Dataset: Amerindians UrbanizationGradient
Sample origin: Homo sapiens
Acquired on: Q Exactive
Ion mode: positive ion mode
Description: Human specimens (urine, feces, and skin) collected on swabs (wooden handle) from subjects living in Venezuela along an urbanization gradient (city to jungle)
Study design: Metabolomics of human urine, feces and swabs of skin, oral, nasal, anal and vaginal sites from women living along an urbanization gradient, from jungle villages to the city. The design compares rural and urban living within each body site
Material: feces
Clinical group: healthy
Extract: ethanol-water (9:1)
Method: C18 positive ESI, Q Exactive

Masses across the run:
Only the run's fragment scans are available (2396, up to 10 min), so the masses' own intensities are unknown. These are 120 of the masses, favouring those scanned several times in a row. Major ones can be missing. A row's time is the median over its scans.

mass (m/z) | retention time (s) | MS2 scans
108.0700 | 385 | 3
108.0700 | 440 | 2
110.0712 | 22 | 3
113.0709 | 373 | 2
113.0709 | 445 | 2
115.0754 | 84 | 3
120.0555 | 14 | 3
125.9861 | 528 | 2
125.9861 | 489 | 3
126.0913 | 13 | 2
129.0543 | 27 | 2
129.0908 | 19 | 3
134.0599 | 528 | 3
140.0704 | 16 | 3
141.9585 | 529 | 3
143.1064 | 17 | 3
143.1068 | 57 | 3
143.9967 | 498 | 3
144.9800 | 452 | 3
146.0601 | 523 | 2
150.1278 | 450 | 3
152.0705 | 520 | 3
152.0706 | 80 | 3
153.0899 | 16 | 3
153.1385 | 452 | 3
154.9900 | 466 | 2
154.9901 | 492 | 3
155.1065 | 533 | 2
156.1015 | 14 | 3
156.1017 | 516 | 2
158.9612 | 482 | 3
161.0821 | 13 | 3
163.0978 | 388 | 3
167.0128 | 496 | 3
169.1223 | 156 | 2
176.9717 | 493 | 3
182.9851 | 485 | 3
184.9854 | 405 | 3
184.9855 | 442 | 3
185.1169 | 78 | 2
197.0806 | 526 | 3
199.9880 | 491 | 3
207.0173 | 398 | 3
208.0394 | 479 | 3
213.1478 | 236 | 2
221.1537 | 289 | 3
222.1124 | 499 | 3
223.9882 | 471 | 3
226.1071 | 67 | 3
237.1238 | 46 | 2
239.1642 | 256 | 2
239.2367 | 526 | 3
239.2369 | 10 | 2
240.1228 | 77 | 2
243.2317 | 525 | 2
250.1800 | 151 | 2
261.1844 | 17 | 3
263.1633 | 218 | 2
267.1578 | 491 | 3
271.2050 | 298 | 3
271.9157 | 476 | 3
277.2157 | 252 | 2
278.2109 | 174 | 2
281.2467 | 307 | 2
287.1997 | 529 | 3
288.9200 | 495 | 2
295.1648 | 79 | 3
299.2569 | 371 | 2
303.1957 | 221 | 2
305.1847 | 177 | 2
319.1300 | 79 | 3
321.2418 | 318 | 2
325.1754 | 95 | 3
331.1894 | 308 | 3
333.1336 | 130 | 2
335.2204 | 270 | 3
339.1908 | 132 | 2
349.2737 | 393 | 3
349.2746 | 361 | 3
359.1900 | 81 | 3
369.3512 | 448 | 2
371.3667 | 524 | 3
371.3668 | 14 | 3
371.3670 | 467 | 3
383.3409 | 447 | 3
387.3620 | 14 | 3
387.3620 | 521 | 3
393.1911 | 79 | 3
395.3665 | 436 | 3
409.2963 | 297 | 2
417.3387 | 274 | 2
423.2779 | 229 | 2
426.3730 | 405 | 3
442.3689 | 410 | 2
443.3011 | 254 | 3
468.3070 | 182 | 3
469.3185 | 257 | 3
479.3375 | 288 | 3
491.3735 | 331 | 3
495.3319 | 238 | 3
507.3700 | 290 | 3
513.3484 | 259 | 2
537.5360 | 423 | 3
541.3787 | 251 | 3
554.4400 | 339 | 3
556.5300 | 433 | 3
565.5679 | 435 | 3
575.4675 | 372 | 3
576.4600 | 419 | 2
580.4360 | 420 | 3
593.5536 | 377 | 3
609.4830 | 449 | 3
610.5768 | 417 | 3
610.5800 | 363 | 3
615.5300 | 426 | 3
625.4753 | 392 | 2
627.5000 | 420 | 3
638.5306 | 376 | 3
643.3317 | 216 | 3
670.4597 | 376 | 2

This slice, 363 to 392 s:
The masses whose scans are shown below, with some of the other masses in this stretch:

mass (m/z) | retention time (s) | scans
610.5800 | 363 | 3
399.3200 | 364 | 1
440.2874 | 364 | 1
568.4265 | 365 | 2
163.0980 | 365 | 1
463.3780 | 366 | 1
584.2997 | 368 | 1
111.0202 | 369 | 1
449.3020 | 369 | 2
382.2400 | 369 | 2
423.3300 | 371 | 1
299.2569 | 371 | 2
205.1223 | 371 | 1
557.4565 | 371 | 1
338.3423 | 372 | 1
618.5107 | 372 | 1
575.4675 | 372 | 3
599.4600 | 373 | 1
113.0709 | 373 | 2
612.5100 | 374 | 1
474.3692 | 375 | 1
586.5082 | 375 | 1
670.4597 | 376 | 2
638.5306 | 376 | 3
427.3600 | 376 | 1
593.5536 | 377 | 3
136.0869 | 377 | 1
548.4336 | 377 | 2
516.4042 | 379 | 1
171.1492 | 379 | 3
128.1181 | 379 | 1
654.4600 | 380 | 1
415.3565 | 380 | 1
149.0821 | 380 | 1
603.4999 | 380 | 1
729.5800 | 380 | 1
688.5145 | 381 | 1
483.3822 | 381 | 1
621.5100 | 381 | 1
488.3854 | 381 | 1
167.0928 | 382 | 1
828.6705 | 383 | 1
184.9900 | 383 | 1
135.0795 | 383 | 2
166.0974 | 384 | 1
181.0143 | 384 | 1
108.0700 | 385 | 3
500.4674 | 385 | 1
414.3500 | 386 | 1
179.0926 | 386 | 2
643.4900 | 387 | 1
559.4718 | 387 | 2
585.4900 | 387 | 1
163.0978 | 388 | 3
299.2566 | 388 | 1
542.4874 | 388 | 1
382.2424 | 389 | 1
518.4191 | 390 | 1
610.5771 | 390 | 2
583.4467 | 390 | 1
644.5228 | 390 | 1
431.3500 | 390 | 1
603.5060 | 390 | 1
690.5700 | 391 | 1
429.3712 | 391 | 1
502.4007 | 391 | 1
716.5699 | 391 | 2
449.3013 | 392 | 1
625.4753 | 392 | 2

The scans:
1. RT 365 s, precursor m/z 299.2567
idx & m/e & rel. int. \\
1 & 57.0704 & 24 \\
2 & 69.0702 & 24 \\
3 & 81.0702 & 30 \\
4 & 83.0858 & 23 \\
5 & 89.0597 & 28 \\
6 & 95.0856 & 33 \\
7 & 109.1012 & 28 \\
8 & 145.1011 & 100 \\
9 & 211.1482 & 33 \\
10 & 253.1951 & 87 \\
Ion formula C18H35O3+; adduct and structure open.
Fragment ions: m/z 145.1011 C11H13+; m/z 109.1012 C8H13+; m/z 95.0856 C7H11+; m/z 83.0858 C6H11+; m/z 81.0702 C6H9+; m/z 69.0702 C5H9+; m/z 57.0704 C4H9+

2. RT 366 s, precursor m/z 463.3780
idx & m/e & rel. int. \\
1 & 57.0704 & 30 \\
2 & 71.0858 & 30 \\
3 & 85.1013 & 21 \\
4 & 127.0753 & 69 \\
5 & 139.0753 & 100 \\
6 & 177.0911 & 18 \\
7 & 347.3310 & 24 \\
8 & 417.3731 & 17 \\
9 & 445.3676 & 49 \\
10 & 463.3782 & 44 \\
Ion formula C29H51O4+; adduct and structure open.
Fragment ions: m/z 463.3782 precursor; m/z 445.3676 C29H49O3+ (loss of H2O); m/z 417.3731 C28H49O2+ (loss of CH2O2); m/z 347.3310 C24H43O+; m/z 177.0911 C11H13O2+; m/z 139.0753 C8H11O2+; m/z 127.0753 C7H11O2+; m/z 85.1013 C6H13+; m/z 71.0858 C5H11+; m/z 57.0704 C4H9+

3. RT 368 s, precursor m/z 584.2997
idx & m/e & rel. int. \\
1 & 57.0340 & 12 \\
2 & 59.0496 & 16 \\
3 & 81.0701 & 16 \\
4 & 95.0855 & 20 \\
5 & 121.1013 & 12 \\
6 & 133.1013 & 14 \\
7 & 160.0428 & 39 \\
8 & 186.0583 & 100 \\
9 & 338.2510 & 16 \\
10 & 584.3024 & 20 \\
Low-mass fragments fit 133.1013 C10H13+, 95.0855 C7H11+, 81.0701 C6H9+, 59.0496 C3H7O+, 57.0340 C3H5O+. No confident formula. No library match.

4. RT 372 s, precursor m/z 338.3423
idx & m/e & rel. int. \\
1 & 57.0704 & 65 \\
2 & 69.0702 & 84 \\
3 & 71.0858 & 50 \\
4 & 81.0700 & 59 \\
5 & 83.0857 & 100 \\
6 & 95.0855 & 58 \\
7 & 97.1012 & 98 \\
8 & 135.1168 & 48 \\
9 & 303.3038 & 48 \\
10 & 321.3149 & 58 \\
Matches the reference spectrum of FA 22:1 amide: C22H43NO, ion [M+H]+. Compound class: fatty acid amide.
Fragment ions: m/z 321.3149 C22H41O+ (loss of NH3); m/z 303.3038 C22H39+ (loss of H2O + NH3); m/z 135.1168 C10H15+; m/z 97.1012 C7H13+; m/z 95.0855 C7H11+; m/z 83.0857 C6H11+; m/z 81.0700 C6H9+; m/z 71.0858 C5H11+; m/z 69.0702 C5H9+; m/z 57.0704 C4H9+

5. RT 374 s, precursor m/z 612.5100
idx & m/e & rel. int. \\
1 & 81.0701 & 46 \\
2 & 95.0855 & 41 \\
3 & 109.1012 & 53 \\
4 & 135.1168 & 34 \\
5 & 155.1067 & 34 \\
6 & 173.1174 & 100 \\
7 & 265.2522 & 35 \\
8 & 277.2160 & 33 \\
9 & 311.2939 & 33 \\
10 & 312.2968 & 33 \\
Low-mass fragments fit 135.1168 C10H15+, 109.1012 C8H13+, 95.0855 C7H11+, 81.0701 C6H9+. Formula candidates: C36H71NO4P+, score 0.10. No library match.

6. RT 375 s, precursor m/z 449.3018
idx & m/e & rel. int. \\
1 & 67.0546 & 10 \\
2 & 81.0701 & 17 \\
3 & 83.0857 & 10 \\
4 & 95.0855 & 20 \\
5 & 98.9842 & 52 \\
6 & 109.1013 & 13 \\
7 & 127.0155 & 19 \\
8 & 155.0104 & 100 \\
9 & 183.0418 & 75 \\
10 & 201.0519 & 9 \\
Tentatively the lipid LPA O-20:2 (C23H45O6P, [M+H]+).
Fragment ions: m/z 201.0519 C5H14O6P+; m/z 183.0418 C5H12O5P+; m/z 155.0104 C3H8O5P+; m/z 127.0155 C2H8O4P+; m/z 109.1013 C8H13+; m/z 98.9842 H4O4P+; m/z 95.0855 C7H11+; m/z 83.0857 C6H11+; m/z 81.0701 C6H9+; m/z 67.0546 C5H7+

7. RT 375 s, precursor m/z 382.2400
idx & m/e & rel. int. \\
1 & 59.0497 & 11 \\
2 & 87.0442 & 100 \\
Tentative composition C17H36NO8+. A better scan would help confirm this.
Fragment ions: m/z 87.0442 C4H7O2+; m/z 59.0497 C3H7O+

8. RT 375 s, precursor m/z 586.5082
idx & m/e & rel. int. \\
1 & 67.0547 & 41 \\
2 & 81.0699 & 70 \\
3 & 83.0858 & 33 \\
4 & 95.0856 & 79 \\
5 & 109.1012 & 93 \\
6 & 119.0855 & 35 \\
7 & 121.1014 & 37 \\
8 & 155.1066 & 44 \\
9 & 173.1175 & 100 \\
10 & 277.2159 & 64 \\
Tentative composition C34H68NO6+. This spectrum alone may not be enough to confirm it.
Fragment ions: m/z 277.2159 C18H29O2+; m/z 173.1175 C9H17O3+; m/z 155.1066 C9H15O2+; m/z 119.0855 C9H11+; m/z 109.1012 C8H13+; m/z 95.0856 C7H11+; m/z 83.0858 C6H11+; m/z 81.0699 C6H9+; m/z 67.0547 C5H7+

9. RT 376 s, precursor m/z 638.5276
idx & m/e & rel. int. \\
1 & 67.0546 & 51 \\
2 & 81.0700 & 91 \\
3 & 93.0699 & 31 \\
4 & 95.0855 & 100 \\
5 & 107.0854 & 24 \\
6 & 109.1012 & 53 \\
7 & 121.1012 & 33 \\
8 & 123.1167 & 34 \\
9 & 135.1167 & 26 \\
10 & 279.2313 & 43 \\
Low-mass fragments fit 135.1167 C10H15+, 123.1167 C9H15+, 109.1012 C8H13+, 107.0854 C8H11+, 95.0855 C7H11+, 93.0699 C7H9+, 81.0700 C6H9+, 67.0546 C5H7+. Formula candidates: C38H73NO4P+, score 0.09. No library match.

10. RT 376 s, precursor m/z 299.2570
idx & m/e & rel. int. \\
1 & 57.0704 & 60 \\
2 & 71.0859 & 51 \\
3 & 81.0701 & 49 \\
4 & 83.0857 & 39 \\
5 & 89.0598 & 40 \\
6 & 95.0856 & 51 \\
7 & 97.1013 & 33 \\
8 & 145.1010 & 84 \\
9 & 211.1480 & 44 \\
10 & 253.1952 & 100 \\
Ion formula C18H35O3+; adduct and structure open.
Fragment ions: m/z 145.1010 C11H13+; m/z 97.1013 C7H13+; m/z 95.0856 C7H11+; m/z 83.0857 C6H11+; m/z 81.0701 C6H9+; m/z 71.0859 C5H11+; m/z 57.0704 C4H9+
Candidates for C18H34O3 [M+H]+, with the chance of each: FA 18:1+1O, CCCCCCCCC1OC1CCCCCCCC(=O)O 0.11; 10-Oxooctadecanoic acid, CCCCCCCCC(=O)CCCCCCCCC(=O)O 0.04; not listed 0.85

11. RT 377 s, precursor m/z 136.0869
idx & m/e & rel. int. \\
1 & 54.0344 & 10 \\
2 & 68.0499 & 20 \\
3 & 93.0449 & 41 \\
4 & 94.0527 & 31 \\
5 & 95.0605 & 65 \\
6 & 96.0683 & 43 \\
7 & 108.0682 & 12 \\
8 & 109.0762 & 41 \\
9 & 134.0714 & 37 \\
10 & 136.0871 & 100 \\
Ion formula C7H10N3+; adduct and structure open.
Fragment ions: m/z 136.0871 precursor; m/z 109.0762 C6H9N2+ (loss of HCN); m/z 108.0682 C6H8N2+•; m/z 95.0605 C5H7N2+ (loss of C2H3N); m/z 94.0527 C5H6N2+•; m/z 93.0449 C5H5N2+ (loss of C2H5N); m/z 68.0499 C4H6N+ (loss of C3H4N2); m/z 54.0344 C3H4N+ (loss of C4H6N2)

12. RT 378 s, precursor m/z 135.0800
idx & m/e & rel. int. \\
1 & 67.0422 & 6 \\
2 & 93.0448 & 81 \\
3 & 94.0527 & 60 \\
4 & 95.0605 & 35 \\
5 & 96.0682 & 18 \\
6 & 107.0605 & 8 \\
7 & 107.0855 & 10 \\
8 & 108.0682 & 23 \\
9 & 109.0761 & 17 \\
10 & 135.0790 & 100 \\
Tentative composition C9H11O+. May be an in-source fragment.

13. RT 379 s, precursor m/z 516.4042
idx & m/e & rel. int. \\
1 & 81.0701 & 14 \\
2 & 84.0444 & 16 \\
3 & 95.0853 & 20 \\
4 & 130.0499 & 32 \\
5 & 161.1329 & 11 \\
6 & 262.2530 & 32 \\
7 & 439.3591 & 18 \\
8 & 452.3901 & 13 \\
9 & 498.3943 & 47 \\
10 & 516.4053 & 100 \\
Ion formula C32H54NO4+; adduct and structure open.
Fragment ions: m/z 516.4053 precursor; m/z 498.3943 C32H52NO3+ (loss of H2O); m/z 452.3901 C31H50NO+ (loss of CH2O2 + H2O); m/z 439.3591 C30H47O2+ (loss of C2H7NO2); m/z 262.2530 C18H32N+; m/z 161.1329 C12H17+; m/z 130.0499 C5H8NO3+; m/z 95.0853 C7H11+; m/z 84.0444 C4H6NO+; m/z 81.0701 C6H9+

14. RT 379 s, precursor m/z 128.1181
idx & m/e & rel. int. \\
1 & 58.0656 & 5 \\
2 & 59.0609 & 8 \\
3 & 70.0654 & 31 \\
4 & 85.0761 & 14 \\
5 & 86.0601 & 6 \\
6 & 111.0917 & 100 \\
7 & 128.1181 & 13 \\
Ion formula C6H14N3+; adduct and structure open.
Fragment ions: m/z 128.1181 precursor; m/z 111.0917 C6H11N2+ (loss of NH3); m/z 85.0761 C4H9N2+ (loss of C2H5N); m/z 70.0654 C4H8N+ (loss of C2H6N2); m/z 59.0609 C2H7N2+ (loss of C4H7N); m/z 58.0656 C3H8N+ (loss of C3H6N2)
Candidates for C6H13N3 [M+H]+, with the chance of each: 2-(2-methyl-4,5-dihydroimidazol-1-yl)ethanamine, CC1=NCCN1CCN 0.10; not listed 0.90

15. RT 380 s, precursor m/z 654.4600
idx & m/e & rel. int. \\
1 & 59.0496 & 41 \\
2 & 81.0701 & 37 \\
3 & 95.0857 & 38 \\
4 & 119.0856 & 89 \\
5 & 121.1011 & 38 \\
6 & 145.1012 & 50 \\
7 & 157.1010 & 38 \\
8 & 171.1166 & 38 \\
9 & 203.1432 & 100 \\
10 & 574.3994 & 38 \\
The ion is best explained as C36H64NO9+.
Fragment ions: m/z 574.3994 C30H56NO9+ (loss of C6H8); m/z 203.1432 C14H19O+; m/z 171.1166 C13H15+; m/z 157.1010 C12H13+; m/z 145.1012 C11H13+; m/z 119.0856 C9H11+; m/z 95.0857 C7H11+; m/z 81.0701 C6H9+; m/z 59.0496 C3H7O+

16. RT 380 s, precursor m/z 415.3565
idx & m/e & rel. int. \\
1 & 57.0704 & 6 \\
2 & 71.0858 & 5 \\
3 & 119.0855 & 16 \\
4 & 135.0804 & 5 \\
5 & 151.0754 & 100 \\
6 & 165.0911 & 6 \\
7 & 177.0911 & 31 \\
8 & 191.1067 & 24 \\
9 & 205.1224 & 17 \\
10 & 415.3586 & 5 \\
Ion formula C28H47O2+; adduct and structure open.
Fragment ions: m/z 415.3586 precursor; m/z 205.1224 C13H17O2+; m/z 191.1067 C12H15O2+; m/z 177.0911 C11H13O2+; m/z 165.0911 C10H13O2+; m/z 151.0754 C9H11O2+; m/z 135.0804 C9H11O+; m/z 119.0855 C9H11+; m/z 71.0858 C5H11+; m/z 57.0704 C4H9+
Candidates for C28H46O2 [M+H]+, with the chance of each: CC(C)=CCCC(C)CCCC(C)CCCC1(C)CCc2cc(O)c(C)c(C)c2O1 0.15; CC(C)=CCCC(C)CCCC(C)CCCC1(C)CCc2c(C)c(O)cc(C)c2O1 0.07; not listed 0.78

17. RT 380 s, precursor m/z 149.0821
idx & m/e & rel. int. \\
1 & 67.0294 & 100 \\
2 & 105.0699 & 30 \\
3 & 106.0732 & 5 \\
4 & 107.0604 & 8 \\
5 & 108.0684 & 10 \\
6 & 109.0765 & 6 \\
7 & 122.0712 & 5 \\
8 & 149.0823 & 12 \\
Ion formula C7H9N4+; adduct and structure open.
Fragment ions: m/z 149.0823 precursor; m/z 122.0712 C6H8N3+ (loss of HCN); m/z 109.0765 C6H9N2+ (loss of CN2); m/z 108.0684 C6H8N2+•; m/z 107.0604 C6H7N2+ (loss of CH2N2); m/z 67.0294 C3H3N2+ (loss of C4H6N2)
Candidates for C7H8N4 [M+H]+, with the chance of each: (2,6-dimethylpyrimidin-4-yl)cyanamide, Cc1cc(NC#N)nc(C)n1 0.44; (4,6-Dimethylpyrimidin-2-yl)cyanamide, Cc1cc(C)nc(NC#N)n1 0.12; 5,7-dimethyl-[1,2,4]triazolo[1,5-a]pyrimidine, Cc1cc(C)n2ncnc2n1 0.09; not listed 0.35

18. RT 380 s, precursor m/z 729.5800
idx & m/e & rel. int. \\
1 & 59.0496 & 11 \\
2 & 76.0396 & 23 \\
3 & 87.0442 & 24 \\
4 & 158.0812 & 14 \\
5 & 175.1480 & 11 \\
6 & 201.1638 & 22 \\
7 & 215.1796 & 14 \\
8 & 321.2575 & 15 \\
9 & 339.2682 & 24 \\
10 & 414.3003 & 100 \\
Ion C44H77N2O6+, likely [M+NH4]+ of C44H73NO6; structure open. Class: Steroids and steroid derivatives.
Fragment ions: m/z 414.3003 C26H40NO3+; m/z 339.2682 C24H35O+; m/z 321.2575 C24H33+; m/z 215.1796 C16H23+; m/z 201.1638 C15H21+; m/z 175.1480 C13H19+; m/z 158.0812 C7H12NO3+; m/z 87.0442 C4H7O2+; m/z 76.0396 C2H6NO2+; m/z 59.0496 C3H7O+
Candidates for C44H73NO6 [M+NH4]+, with the chance of each: CCCCCC=CCC=CCCCCCCCC(=O)OC1CCC2(C)C(CCC3C2CC(O)C2(C)C(C(C)CCC(=O)NCC(=O)O)CCC32)C1 0.21; CCCCCC=CCC=CCCCCCCCC(=O)OC1CCC2(C)C(C1)CC(O)C1C2CCC2(C)C(C(C)CCC(=O)NCC(=O)O)CCC12 (in silico) 0.06; not listed 0.73

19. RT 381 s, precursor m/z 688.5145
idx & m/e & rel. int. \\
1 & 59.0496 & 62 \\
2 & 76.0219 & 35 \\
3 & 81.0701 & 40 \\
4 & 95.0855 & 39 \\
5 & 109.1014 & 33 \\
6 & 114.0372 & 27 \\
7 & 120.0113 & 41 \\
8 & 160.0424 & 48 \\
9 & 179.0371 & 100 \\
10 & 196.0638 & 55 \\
Low-mass fragments fit 109.1014 C8H13+, 95.0855 C7H11+, 81.0701 C6H9+, 59.0496 C3H7O+. No confident formula. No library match.

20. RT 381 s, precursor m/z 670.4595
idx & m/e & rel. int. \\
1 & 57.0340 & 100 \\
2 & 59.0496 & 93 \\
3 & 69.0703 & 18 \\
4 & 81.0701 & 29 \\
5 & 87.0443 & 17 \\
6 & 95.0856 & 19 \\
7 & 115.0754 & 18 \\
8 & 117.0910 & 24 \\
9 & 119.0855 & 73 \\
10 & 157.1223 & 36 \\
Low-mass fragments fit 119.0855 C9H11+, 95.0856 C7H11+, 87.0443 C4H7O2+, 81.0701 C6H9+, 69.0703 C5H9+, 59.0496 C3H7O+, 57.0340 C3H5O+. Formula candidates: C40H65NO5P+, score 0.08. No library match.

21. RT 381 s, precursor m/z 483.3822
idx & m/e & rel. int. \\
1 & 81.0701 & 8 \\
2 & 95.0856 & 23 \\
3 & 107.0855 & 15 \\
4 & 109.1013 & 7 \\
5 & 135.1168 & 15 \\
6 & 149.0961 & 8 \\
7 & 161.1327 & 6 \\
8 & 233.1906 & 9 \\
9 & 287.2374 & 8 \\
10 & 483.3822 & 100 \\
Ion C32H51O3+, likely [M+H]+ of C32H50O3; structure open. Class: Prenol lipids.
Fragment ions: m/z 483.3822 precursor; m/z 287.2374 C20H31O+; m/z 233.1906 C16H25O+; m/z 161.1327 C12H17+; m/z 149.0961 C10H13O+; m/z 135.1168 C10H15+; m/z 109.1013 C8H13+; m/z 107.0855 C8H11+; m/z 95.0856 C7H11+; m/z 81.0701 C6H9+

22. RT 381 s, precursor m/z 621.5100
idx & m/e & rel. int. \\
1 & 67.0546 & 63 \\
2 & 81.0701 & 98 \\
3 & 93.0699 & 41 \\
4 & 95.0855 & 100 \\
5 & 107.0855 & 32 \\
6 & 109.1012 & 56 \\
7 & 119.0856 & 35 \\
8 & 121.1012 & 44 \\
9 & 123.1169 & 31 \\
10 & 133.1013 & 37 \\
Tentative composition C38H69O6+. This ion alone may not settle the call.
Fragment ions: m/z 133.1013 C10H13+; m/z 123.1169 C9H15+; m/z 119.0856 C9H11+; m/z 109.1012 C8H13+; m/z 107.0855 C8H11+; m/z 95.0855 C7H11+; m/z 93.0699 C7H9+; m/z 81.0701 C6H9+; m/z 67.0546 C5H7+

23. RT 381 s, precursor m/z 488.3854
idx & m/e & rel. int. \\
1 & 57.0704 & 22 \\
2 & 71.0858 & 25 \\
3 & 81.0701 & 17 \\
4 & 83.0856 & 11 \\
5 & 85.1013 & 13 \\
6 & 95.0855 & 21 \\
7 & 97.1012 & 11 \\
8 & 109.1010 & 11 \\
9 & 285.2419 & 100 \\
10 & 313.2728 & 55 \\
Low-mass fragments fit 109.1010 C8H13+, 97.1012 C7H13+, 95.0855 C7H11+, 85.1013 C6H13+, 83.0856 C6H11+, 81.0701 C6H9+, 71.0858 C5H11+, 57.0704 C4H9+. Formula candidates: C27H55NO4P+, score 0.27. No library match.

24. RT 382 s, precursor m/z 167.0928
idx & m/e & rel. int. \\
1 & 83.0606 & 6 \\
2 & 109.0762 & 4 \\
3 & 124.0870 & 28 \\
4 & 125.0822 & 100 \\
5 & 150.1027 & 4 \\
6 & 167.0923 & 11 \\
Ion C7H11N4O+, likely [M+H]+ of C7H10N4O; structure open. Class: Organonitrogen compounds.
Fragment ions: m/z 167.0923 precursor; m/z 125.0822 C5H9N4+ (loss of C2H2O); m/z 124.0870 C6H10N3+ (loss of HNCO); m/z 109.0762 C6H9N2+ (loss of CH2N2O); m/z 83.0606 C4H7N2+ (loss of C3H4N2O)
Candidates for C7H10N4O [M+H]+, with the chance of each: CC(=O)Nc1nc(C)nc(C)n1 (in silico) 0.06; CC(=O)Nc1nnc(C)c(C)n1 (in silico) 0.05; N-[6-(methylamino)pyrimidin-4-yl]acetamide, CNc1cc(NC(C)=O)ncn1 0.04; not listed 0.85

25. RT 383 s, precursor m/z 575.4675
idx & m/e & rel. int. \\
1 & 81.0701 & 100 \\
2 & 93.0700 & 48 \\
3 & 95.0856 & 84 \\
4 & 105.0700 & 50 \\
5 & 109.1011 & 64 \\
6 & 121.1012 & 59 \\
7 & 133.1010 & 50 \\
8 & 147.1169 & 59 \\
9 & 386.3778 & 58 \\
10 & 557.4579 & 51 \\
Tentative composition C36H63O5+.
Fragment ions: m/z 557.4579 C36H61O4+ (loss of H2O); m/z 147.1169 C11H15+; m/z 133.1010 C10H13+; m/z 109.1011 C8H13+; m/z 105.0700 C8H9+; m/z 95.0856 C7H11+; m/z 93.0700 C7H9+; m/z 81.0701 C6H9+

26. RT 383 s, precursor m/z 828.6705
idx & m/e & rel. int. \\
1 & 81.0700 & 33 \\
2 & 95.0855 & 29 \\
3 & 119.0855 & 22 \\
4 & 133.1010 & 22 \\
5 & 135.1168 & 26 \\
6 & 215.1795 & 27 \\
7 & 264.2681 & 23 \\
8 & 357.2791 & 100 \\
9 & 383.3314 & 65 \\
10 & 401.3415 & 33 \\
Low-mass fragments fit 135.1168 C10H15+, 133.1010 C10H13+, 119.0855 C9H11+, 95.0855 C7H11+, 81.0700 C6H9+. No confident formula. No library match.

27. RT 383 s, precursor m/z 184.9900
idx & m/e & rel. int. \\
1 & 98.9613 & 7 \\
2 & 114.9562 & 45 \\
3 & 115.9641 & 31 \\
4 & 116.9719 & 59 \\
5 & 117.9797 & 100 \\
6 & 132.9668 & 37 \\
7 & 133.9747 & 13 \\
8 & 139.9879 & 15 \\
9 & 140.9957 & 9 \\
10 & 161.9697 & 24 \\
Reads as inorganic or metal-containing ion.

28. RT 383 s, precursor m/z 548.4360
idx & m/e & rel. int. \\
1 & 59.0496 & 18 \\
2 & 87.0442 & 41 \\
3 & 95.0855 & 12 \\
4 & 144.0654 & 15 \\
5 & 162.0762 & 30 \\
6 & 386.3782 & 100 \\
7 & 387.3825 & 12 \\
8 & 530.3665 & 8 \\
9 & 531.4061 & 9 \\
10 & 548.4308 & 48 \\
Tentative composition C33H58NO5+.
Fragment ions: m/z 548.4308 precursor; m/z 531.4061 C33H55O5+ (loss of NH3); m/z 386.3782 C27H48N+; m/z 162.0762 C6H12NO4+; m/z 144.0654 C6H10NO3+; m/z 95.0855 C7H11+; m/z 87.0442 C4H7O2+; m/z 59.0496 C3H7O+

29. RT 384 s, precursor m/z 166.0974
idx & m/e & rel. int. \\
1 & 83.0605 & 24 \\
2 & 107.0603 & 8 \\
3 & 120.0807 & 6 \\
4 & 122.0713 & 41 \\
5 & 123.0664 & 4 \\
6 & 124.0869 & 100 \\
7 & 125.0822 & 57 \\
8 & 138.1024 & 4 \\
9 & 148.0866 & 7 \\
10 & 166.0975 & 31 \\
Ion C8H12N3O+, likely [M+H]+ of C8H11N3O; structure open.
Fragment ions: m/z 166.0975 precursor; m/z 148.0866 C8H10N3+ (loss of H2O); m/z 138.1024 C7H12N3+ (loss of CO); m/z 124.0869 C6H10N3+ (loss of C2H2O); m/z 122.0713 C6H8N3+ (loss of C2H4O); m/z 107.0603 C6H7N2+ (loss of C2H5NO); m/z 83.0605 C4H7N2+ (loss of C4H5NO)
Candidates for C8H11N3O [M+H]+, with the chance of each: N-[(2-methylpyrimidin-4-yl)methyl]acetamide, CC(=O)NCc1ccnc(C)n1 0.05; CC(=O)Cc1cnc(C)nc1N (in silico) 0.05; Cc1ncc(CCC=O)c(N)n1 (in silico) 0.03; not listed 0.87

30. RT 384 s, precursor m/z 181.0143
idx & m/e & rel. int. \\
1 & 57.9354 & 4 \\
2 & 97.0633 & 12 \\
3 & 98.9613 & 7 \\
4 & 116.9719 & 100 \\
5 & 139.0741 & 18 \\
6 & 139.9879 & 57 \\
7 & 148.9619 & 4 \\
Likely nickel adduct ion: NiC6H9N3+.

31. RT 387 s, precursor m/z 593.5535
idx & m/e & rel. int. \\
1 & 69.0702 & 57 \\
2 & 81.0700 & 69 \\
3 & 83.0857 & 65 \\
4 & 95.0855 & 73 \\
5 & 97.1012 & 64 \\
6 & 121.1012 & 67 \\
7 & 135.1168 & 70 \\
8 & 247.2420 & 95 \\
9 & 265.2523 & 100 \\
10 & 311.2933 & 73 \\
Tentative composition C38H73O4+. A better scan would help confirm this.
Fragment ions: m/z 311.2933 C20H39O2+; m/z 265.2523 C18H33O+; m/z 247.2420 C18H31+; m/z 135.1168 C10H15+; m/z 97.1012 C7H13+; m/z 95.0855 C7H11+; m/z 83.0857 C6H11+; m/z 81.0700 C6H9+; m/z 69.0702 C5H9+

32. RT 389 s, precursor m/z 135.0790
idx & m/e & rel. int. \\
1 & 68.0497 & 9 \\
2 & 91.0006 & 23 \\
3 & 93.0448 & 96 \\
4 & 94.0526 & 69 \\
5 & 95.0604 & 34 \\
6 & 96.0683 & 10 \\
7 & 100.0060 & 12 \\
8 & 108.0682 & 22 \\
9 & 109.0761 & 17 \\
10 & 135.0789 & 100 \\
Losses from the precursor: HCN to 108.0682. Low-mass fragments fit 95.0604 C5H7N2+, 68.0497 C4H6N+. No confident formula. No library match.

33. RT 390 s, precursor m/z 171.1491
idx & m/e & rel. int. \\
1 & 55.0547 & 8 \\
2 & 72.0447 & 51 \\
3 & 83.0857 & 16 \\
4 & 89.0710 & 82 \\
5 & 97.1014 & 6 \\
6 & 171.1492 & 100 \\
Ion C9H19N2O+, likely [M+H]+ of C9H18N2O; structure open.
Fragment ions: m/z 171.1492 precursor; m/z 97.1014 C7H13+ (loss of C2H6N2O); m/z 89.0710 C3H9N2O+ (loss of C6H10); m/z 83.0857 C6H11+ (loss of C3H8N2O); m/z 72.0447 C3H6NO+ (loss of C6H13N); m/z 55.0547 C4H7+
Candidates for C9H18N2O [M+H]+, with the chance of each: 3-Cyclohexyl-1,1-dimethylurea, CN(C)C(=O)NC1CCCCC1 0.28; not listed 0.72

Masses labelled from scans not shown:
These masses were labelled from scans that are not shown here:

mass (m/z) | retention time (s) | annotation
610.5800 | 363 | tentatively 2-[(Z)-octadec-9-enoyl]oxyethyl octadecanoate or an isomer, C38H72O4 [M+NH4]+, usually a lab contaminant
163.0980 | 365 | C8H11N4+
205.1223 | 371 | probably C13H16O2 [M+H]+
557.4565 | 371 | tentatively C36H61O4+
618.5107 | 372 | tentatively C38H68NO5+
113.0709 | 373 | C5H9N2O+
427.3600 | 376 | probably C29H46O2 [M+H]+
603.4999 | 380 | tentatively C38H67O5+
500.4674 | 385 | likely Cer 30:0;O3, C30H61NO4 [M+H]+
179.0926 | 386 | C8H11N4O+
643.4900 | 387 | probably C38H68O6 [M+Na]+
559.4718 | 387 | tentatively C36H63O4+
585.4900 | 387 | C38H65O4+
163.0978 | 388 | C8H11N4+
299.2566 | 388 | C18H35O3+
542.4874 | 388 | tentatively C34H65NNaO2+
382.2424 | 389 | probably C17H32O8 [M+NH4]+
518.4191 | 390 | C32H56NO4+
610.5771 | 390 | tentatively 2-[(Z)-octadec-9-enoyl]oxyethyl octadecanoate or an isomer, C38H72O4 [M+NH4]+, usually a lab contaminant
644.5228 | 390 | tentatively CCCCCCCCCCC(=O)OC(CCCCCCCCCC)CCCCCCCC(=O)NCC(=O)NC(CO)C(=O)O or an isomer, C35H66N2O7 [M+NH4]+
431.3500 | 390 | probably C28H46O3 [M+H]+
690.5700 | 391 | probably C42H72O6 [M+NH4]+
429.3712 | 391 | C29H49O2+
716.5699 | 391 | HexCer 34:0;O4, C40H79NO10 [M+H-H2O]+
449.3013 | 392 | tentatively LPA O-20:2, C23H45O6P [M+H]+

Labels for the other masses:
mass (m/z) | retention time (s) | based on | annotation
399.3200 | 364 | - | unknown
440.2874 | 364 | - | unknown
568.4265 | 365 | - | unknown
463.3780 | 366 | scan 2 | C29H51O4+
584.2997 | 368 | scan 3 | unknown
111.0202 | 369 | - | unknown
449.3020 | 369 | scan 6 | tentatively LPA O-20:2, C23H45O6P [M+H]+
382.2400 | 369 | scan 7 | tentatively C17H36NO8+
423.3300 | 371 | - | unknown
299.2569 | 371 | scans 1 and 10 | C18H35O3+
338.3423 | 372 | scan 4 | putatively FA 22:1 amide, C22H43NO [M+H]+, usually a lab contaminant
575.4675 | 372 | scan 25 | tentatively C36H63O5+
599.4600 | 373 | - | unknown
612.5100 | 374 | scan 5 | unknown
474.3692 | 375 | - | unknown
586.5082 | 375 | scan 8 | tentatively C34H68NO6+
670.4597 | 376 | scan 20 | unknown
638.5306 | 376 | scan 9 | unknown
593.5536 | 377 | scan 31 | tentatively C38H73O4+
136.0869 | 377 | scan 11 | C7H10N3+
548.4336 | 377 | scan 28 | tentatively C33H58NO5+
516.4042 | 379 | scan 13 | C32H54NO4+
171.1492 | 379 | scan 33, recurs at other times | probably C9H18N2O [M+H]+ (perhaps background, or a peak's tail)
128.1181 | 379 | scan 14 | C6H14N3+
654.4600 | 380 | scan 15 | C36H64NO9+
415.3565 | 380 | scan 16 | C28H47O2+
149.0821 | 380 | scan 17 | C7H9N4+
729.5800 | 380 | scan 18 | probably C44H73NO6 [M+NH4]+
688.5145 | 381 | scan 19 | unknown
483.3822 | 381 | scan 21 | probably C32H50O3 [M+H]+
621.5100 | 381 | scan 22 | tentatively C38H69O6+
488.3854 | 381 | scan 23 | unknown
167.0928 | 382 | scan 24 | probably C7H10N4O [M+H]+
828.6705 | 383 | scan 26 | unknown
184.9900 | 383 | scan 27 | probably an inorganic or metal-containing ion
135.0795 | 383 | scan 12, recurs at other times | tentatively C9H11O+ (perhaps background, or a peak's tail)
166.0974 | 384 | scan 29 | probably C8H11N3O [M+H]+
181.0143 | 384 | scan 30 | probably a nickel adduct ion
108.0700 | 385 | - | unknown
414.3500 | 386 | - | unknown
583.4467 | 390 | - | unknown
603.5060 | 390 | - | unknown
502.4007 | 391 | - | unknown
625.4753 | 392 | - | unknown